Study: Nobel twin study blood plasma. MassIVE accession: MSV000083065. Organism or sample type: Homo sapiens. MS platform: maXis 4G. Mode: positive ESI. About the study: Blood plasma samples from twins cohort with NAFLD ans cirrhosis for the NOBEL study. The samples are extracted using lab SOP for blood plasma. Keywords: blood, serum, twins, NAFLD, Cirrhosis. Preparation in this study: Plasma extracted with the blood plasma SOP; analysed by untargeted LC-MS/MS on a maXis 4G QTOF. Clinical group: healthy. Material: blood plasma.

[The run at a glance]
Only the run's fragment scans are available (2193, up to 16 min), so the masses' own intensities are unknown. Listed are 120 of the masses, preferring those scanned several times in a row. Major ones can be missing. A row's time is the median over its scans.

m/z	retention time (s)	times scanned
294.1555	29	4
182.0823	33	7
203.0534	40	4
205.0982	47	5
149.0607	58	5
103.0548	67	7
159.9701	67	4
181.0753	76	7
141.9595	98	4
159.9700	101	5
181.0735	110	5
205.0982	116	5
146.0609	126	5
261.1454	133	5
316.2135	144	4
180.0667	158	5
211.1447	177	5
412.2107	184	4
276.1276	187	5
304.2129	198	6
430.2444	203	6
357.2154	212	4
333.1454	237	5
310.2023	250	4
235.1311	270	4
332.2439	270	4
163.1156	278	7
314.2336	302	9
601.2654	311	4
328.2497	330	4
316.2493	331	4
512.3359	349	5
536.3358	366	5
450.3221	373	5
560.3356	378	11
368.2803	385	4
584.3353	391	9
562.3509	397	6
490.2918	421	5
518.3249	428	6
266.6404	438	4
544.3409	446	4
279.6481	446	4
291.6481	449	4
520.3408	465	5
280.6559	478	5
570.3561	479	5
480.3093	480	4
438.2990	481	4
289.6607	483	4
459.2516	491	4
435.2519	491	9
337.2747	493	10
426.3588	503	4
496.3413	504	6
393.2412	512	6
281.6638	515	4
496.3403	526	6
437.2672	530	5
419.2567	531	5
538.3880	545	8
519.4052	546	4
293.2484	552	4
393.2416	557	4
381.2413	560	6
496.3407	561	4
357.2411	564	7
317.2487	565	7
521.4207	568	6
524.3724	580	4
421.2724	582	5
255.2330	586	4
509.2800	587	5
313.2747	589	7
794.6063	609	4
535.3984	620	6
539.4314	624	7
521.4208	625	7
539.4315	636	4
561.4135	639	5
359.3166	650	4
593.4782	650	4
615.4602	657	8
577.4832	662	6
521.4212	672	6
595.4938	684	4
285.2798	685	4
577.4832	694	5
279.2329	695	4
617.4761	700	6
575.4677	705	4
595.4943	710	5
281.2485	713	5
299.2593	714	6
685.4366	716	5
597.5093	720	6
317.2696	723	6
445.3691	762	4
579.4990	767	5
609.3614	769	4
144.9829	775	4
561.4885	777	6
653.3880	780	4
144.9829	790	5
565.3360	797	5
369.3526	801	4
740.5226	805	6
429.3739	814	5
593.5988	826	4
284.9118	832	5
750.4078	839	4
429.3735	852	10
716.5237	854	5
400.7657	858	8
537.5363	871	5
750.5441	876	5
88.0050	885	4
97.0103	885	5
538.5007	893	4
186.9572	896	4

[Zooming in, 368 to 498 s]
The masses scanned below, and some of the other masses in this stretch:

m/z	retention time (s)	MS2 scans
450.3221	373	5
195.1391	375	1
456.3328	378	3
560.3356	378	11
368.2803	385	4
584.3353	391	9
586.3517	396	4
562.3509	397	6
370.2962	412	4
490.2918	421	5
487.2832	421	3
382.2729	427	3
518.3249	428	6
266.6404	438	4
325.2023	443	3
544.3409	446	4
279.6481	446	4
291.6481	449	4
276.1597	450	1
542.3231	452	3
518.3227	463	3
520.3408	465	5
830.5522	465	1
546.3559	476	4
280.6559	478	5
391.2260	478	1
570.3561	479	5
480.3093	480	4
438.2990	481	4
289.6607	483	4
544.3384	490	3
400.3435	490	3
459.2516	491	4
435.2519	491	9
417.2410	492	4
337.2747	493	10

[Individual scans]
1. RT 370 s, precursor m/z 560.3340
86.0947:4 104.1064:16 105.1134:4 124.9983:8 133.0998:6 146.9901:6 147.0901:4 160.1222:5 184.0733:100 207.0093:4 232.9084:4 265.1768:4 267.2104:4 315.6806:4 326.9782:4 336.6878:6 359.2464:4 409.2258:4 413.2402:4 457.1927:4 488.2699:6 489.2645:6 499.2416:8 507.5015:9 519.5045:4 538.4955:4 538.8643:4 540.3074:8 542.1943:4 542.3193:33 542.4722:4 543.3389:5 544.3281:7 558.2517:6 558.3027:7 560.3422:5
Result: Composition C28H51NO8P+; not identified further. Confidence 0.97. Class: Glycerophospholipids.
Annotated peaks: 560.3422 C28H51NO8P+ (precursor); 489.2645 C24H42O8P+ (C4H9N lost)

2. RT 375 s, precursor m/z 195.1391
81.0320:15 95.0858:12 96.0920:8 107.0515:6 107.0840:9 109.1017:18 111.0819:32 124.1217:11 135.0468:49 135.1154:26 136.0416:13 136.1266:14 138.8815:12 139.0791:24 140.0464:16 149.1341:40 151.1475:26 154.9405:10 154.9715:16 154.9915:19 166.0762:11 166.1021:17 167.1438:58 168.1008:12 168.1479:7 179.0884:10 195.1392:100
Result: Best ion formula, uncertain: C12H19O2+.

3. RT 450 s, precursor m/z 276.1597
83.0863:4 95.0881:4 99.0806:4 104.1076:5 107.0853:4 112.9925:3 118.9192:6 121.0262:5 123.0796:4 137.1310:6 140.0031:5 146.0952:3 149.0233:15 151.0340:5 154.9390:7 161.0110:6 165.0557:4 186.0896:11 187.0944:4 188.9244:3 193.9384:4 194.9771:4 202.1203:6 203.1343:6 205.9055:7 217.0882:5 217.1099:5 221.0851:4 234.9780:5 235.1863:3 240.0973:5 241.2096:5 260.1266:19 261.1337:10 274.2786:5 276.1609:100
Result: Best ion formula, uncertain: C16H22NO3+.

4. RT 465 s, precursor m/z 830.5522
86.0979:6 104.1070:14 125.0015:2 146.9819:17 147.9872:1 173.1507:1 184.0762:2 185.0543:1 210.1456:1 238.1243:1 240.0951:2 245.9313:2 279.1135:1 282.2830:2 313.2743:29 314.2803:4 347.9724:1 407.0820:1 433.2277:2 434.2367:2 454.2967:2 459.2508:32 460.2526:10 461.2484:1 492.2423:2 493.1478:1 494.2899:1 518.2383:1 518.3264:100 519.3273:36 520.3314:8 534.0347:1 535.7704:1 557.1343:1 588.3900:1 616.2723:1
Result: Best ion formula, uncertain: C42H82NNaO11P+. Confidence 0.59.
Annotated peaks: 313.2743 C19H37O3+; 146.9819 C2H5NaO4P+; 104.1070 C5H14NO+

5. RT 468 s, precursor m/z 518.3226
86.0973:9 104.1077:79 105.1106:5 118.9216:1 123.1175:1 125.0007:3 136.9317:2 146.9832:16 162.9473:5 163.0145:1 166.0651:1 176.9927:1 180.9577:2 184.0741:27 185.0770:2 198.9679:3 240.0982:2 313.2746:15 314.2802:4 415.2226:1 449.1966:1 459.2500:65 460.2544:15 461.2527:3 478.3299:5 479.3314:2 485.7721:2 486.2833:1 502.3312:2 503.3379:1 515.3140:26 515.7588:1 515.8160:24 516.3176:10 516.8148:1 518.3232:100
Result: Tentative: LPC 16:0 (C24H50NO7P, [M+Na]+). Belongs to lysophosphatidylcholine.
Annotated peaks: 518.3232 C24H50NNaO7P+ (precursor); 459.2500 C21H41NaO7P+ (C3H9N lost); 415.2226 C19H37NaO6P+ (C5H13NO lost); 313.2746 C19H37O3+; 146.9832 C2H5NaO4P+; 104.1077 C5H14NO+; 86.0973 C5H12N+

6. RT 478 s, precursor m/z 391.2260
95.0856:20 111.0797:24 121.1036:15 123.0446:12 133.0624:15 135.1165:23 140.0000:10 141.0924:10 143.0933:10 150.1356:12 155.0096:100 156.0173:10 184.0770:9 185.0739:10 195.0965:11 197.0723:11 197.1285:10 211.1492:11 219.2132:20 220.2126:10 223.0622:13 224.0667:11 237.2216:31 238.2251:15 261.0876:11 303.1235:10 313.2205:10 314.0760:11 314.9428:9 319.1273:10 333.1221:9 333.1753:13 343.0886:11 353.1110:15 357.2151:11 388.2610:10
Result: Low-mass fragments fit 143.0933 C5H11N4O+, 141.0924 C8H13O2+, 95.0856 C7H11+.

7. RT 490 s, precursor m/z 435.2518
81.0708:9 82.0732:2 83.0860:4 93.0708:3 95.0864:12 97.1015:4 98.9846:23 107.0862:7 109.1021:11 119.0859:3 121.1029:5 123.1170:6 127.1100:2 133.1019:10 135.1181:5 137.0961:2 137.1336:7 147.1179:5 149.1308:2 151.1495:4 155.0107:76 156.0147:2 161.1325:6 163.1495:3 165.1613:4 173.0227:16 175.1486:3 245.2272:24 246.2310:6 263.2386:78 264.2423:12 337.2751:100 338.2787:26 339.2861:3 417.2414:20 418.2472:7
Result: A weak lead: LPA 18:2, C21H39O7P, [M+H]+. Confidence 0.55.
Annotated peaks: 417.2414 C21H38O6P+ (H2O lost); 337.2751 C21H37O3+ (H3PO4 lost); 263.2386 C18H31O+ (C3H9O6P lost); 245.2272 C18H29+; 173.0227 C3H10O6P+; 161.1325 C12H17+; 155.0107 C3H8O5P+; 151.1495 C11H19+; 147.1179 C11H15+; 137.1336 C10H17+; 135.1181 C10H15+; 133.1019 C10H13+; 123.1170 C9H15+; 109.1021 C8H13+; 107.0862 C8H11+; 98.9846 H4O4P+; 97.1015 C7H13+; 95.0864 C7H11+; 81.0708 C6H9+

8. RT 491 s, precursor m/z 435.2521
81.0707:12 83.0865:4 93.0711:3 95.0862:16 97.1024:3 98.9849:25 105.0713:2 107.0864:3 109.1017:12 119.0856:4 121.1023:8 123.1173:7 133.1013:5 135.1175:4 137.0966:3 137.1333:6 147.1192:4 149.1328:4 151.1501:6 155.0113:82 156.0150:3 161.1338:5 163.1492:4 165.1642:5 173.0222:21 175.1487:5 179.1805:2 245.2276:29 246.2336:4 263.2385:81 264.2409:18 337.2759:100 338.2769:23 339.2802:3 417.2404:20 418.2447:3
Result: A weak lead: LPA 18:2, C21H39O7P, [M+H]+. Confidence 0.55.
Annotated peaks: 417.2404 C21H38O6P+ (H2O lost); 337.2759 C21H37O3+ (H3PO4 lost); 263.2385 C18H31O+ (C3H9O6P lost); 245.2276 C18H29+; 175.1487 C13H19+; 173.0222 C3H10O6P+; 165.1642 C12H21+; 163.1492 C12H19+; 161.1338 C12H17+; 155.0113 C3H8O5P+; 149.1328 C11H17+; 137.1333 C10H17+; 135.1175 C10H15+; 133.1013 C10H13+; 123.1173 C9H15+; 121.1023 C9H13+; 119.0856 C9H11+; 109.1017 C8H13+; 98.9849 H4O4P+; 95.0862 C7H11+; 81.0707 C6H9+

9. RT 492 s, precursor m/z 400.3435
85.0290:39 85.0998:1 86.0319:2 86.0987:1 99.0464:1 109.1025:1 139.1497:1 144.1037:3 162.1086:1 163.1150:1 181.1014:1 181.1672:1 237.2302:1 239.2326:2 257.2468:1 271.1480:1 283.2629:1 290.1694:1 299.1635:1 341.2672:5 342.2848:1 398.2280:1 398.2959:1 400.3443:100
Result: Composition C23H46NO4+; not identified further. Confidence 0.98. Class: Fatty Acyls. A better scan would help confirm this.
Annotated peaks: 400.3443 C23H46NO4+ (precursor); 85.0290 C4H5O2+

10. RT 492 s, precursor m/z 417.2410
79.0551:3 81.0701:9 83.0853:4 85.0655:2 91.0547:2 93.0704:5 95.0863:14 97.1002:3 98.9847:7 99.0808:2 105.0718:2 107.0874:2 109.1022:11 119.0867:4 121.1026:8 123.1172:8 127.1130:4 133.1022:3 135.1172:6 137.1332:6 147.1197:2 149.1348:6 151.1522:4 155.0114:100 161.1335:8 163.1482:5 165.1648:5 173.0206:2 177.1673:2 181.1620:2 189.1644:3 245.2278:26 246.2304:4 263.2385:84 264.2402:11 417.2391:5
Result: Elutes with scan 7, and together they fit one molecule, C21H39O7P, as [M+H]+ there and [M+H-H2O]+ here. So this ion is probably C21H38O6P+.
Annotated peaks: 263.2385 C18H31O+ (C3H7O5P lost); 245.2278 C18H29+ (C3H9O6P lost); 165.1648 C12H21+; 163.1482 C12H19+; 161.1335 C12H17+; 155.0114 C3H8O5P+; 137.1332 C10H17+; 135.1172 C10H15+; 123.1172 C9H15+; 121.1026 C9H13+; 119.0867 C9H11+; 109.1022 C8H13+; 98.9847 H4O4P+; 95.0863 C7H11+; 93.0704 C7H9+; 83.0853 C6H11+; 81.0701 C6H9+
Structure candidates for C21H37O6P [M+H]+, most likely first: CPA(18:2(9Z,12Z)/0:0), CCCCCC=CCC=CCCCCCCCC(=O)OCC1COP(=O)(O)O1 (0.43); something else (0.57)

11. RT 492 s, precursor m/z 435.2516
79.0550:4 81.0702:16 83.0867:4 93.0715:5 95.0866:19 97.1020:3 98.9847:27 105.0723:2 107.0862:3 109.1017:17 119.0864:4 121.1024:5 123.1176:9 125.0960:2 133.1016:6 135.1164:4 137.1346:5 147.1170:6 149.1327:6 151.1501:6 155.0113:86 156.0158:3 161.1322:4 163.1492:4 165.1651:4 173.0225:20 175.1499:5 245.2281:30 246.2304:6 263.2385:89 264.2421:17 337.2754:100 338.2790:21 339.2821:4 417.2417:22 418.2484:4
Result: A weak lead: LPA 18:2, C21H39O7P, [M+H]+. Confidence 0.57.
Annotated peaks: 417.2417 C21H38O6P+ (H2O lost); 337.2754 C21H37O3+ (H3PO4 lost); 263.2385 C18H31O+ (C3H9O6P lost); 245.2281 C18H29+; 175.1499 C13H19+; 173.0225 C3H10O6P+; 163.1492 C12H19+; 155.0113 C3H8O5P+; 149.1327 C11H17+; 147.1170 C11H15+; 133.1016 C10H13+; 123.1176 C9H15+; 121.1024 C9H13+; 109.1017 C8H13+; 98.9847 H4O4P+; 95.0866 C7H11+; 83.0867 C6H11+; 81.0702 C6H9+; 79.0550 C6H7+

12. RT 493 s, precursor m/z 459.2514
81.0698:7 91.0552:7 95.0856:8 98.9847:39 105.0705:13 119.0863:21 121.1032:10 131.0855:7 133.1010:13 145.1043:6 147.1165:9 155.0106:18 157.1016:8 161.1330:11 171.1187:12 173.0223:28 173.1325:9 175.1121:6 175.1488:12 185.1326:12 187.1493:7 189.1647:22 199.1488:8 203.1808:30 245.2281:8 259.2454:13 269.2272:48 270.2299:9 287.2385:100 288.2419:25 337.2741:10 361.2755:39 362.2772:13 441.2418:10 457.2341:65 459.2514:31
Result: A weak lead: LPA 20:4, C23H39O7P, [M+H]+. Confidence 0.62.
Annotated peaks: 459.2514 C23H40O7P+ (precursor); 441.2418 C23H38O6P+ (H2O lost); 361.2755 C23H37O3+ (H3PO4 lost); 337.2741 C21H37O3+ (C2H3O4P lost); 287.2385 C20H31O+ (C3H9O6P lost); 269.2272 C20H29+; 245.2281 C18H29+; 203.1808 C15H23+; 199.1488 C15H19+; 189.1647 C14H21+; 187.1493 C14H19+; 185.1326 C14H17+; 175.1488 C13H19+; 175.1121 C12H15O+; 173.1325 C13H17+; 173.0223 C3H10O6P+; 171.1187 C13H15+; 161.1330 C12H17+; 157.1016 C12H13+; 155.0106 C3H8O5P+; 133.1010 C10H13+; 131.0855 C10H11+; 119.0863 C9H11+; 105.0705 C8H9+; 98.9847 H4O4P+; 95.0856 C7H11+; 91.0552 C7H7+; 81.0698 C6H9+

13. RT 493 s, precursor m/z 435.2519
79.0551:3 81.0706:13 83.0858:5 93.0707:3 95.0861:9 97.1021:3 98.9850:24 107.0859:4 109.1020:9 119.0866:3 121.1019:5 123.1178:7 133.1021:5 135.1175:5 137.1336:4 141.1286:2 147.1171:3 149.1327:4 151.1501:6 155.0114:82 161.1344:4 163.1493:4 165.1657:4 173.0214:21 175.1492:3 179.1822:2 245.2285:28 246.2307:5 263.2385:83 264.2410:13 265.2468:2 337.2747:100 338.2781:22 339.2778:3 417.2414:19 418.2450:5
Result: A weak lead: LPA 18:2, C21H39O7P, [M+H]+. Confidence 0.57.
Annotated peaks: 417.2414 C21H38O6P+ (H2O lost); 337.2747 C21H37O3+ (H3PO4 lost); 263.2385 C18H31O+ (C3H9O6P lost); 245.2285 C18H29+; 173.0214 C3H10O6P+; 163.1493 C12H19+; 155.0114 C3H8O5P+; 137.1336 C10H17+; 135.1175 C10H15+; 133.1021 C10H13+; 123.1178 C9H15+; 121.1019 C9H13+; 109.1020 C8H13+; 98.9850 H4O4P+; 95.0861 C7H11+; 83.0858 C6H11+; 81.0706 C6H9+

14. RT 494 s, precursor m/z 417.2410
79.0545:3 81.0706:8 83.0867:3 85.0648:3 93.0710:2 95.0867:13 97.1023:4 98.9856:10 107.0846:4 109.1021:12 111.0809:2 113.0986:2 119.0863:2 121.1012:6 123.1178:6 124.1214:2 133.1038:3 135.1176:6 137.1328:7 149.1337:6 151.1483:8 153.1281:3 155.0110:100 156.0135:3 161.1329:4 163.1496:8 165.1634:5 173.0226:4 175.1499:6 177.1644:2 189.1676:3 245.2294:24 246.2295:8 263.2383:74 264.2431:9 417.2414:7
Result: Comes out with scan 7, and the two masses fit one molecule, C21H39O7P, as [M+H]+ there and [M+H-H2O]+ here. So this ion is probably C21H38O6P+.
Annotated peaks: 417.2414 C21H38O6P+ (precursor); 263.2383 C18H31O+ (C3H7O5P lost); 175.1499 C13H19+; 163.1496 C12H19+; 161.1329 C12H17+; 155.0110 C3H8O5P+; 151.1483 C11H19+; 149.1337 C11H17+; 137.1328 C10H17+; 135.1176 C10H15+; 123.1178 C9H15+; 121.1012 C9H13+; 109.1021 C8H13+; 98.9856 H4O4P+; 97.1023 C7H13+; 95.0867 C7H11+; 81.0706 C6H9+
Structure candidates for C21H37O6P [M+H]+, most likely first: CPA(18:2(9Z,12Z)/0:0), CCCCCC=CCC=CCCCCCCCC(=O)OCC1COP(=O)(O)O1 (0.43); something else (0.57)

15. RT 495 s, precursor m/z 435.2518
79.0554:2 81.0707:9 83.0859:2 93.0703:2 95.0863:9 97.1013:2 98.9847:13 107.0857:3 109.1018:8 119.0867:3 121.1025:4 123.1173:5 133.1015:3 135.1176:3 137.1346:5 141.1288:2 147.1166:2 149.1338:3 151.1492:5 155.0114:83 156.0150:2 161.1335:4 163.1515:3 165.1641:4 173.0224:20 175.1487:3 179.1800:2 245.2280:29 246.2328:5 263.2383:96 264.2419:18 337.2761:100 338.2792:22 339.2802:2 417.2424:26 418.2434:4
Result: A weak lead: LPA 18:2, C21H39O7P, [M+H]+. Confidence 0.57.
Annotated peaks: 417.2424 C21H38O6P+ (H2O lost); 337.2761 C21H37O3+ (H3PO4 lost); 263.2383 C18H31O+ (C3H9O6P lost); 245.2280 C18H29+; 173.0224 C3H10O6P+; 165.1641 C12H21+; 155.0114 C3H8O5P+; 151.1492 C11H19+; 123.1173 C9H15+; 121.1025 C9H13+; 109.1018 C8H13+; 98.9847 H4O4P+; 95.0863 C7H11+; 81.0707 C6H9+

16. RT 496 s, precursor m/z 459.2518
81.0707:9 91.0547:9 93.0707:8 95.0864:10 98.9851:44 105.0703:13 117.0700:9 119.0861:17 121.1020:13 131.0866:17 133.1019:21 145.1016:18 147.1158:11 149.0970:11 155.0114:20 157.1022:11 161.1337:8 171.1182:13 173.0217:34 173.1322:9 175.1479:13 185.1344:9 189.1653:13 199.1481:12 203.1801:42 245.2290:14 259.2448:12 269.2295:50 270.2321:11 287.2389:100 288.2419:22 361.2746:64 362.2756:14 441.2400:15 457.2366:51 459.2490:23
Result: A weak lead: LPA 20:4, C23H39O7P, [M+H]+. Confidence 0.63.
Annotated peaks: 459.2490 C23H40O7P+ (precursor); 361.2746 C23H37O3+ (H3PO4 lost); 287.2389 C20H31O+ (C3H9O6P lost); 259.2448 C19H31+; 245.2290 C18H29+; 203.1801 C15H23+; 189.1653 C14H21+; 185.1344 C14H17+; 173.0217 C3H10O6P+; 171.1182 C13H15+; 161.1337 C12H17+; 157.1022 C12H13+; 155.0114 C3H8O5P+; 149.0970 C10H13O+; 145.1016 C11H13+; 133.1019 C10H13+; 131.0866 C10H11+; 121.1020 C9H13+; 119.0861 C9H11+; 117.0700 C9H9+; 105.0703 C8H9+; 98.9851 H4O4P+; 95.0864 C7H11+; 93.0707 C7H9+; 91.0547 C7H7+; 81.0707 C6H9+

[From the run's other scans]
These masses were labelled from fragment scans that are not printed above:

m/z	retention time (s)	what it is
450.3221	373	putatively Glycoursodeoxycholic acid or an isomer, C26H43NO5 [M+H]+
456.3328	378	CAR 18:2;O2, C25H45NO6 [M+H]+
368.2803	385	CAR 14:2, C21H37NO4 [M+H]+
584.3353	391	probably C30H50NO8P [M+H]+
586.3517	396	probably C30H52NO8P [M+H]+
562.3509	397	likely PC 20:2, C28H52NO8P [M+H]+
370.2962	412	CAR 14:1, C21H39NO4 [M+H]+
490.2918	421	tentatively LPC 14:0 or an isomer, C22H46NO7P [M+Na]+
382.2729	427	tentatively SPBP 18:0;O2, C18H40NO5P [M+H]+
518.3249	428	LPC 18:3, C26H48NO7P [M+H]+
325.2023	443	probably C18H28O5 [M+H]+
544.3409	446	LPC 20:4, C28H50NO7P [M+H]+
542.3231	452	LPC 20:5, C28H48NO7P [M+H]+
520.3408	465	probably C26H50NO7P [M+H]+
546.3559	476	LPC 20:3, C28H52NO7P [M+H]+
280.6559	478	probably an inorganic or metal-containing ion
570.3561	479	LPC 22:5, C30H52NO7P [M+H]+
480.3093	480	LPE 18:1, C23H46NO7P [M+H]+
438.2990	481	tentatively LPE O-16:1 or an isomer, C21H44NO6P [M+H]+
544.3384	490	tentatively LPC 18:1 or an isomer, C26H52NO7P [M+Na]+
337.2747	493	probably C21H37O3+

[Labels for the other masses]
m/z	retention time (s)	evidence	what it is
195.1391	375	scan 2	tentatively C12H19O2+
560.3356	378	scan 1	C28H51NO8P+
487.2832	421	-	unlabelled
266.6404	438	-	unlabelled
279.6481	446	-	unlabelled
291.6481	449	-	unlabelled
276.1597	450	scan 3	tentatively C16H22NO3+
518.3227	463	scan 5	tentatively LPC 16:0 or an isomer, C24H50NO7P [M+Na]+
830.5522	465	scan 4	tentatively C42H82NNaO11P+
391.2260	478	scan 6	unlabelled
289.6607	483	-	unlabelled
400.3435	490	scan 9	probably C23H46NO4+
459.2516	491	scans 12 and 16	tentatively LPA 20:4, C23H39O7P [M+H]+
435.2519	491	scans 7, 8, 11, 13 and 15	tentatively LPA 18:2, C21H39O7P [M+H]+
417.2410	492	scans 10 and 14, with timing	probably [M+H-H2O]+ of the molecule that gives 435.2519 (tentatively LPA 18:2)

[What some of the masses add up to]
- At 491 s, 2 masses probably come from one molecule, tentatively LPA 18:2 (C21H39O7P): 435.2519 [M+H]+ and 417.2410 [M+H-H2O]+.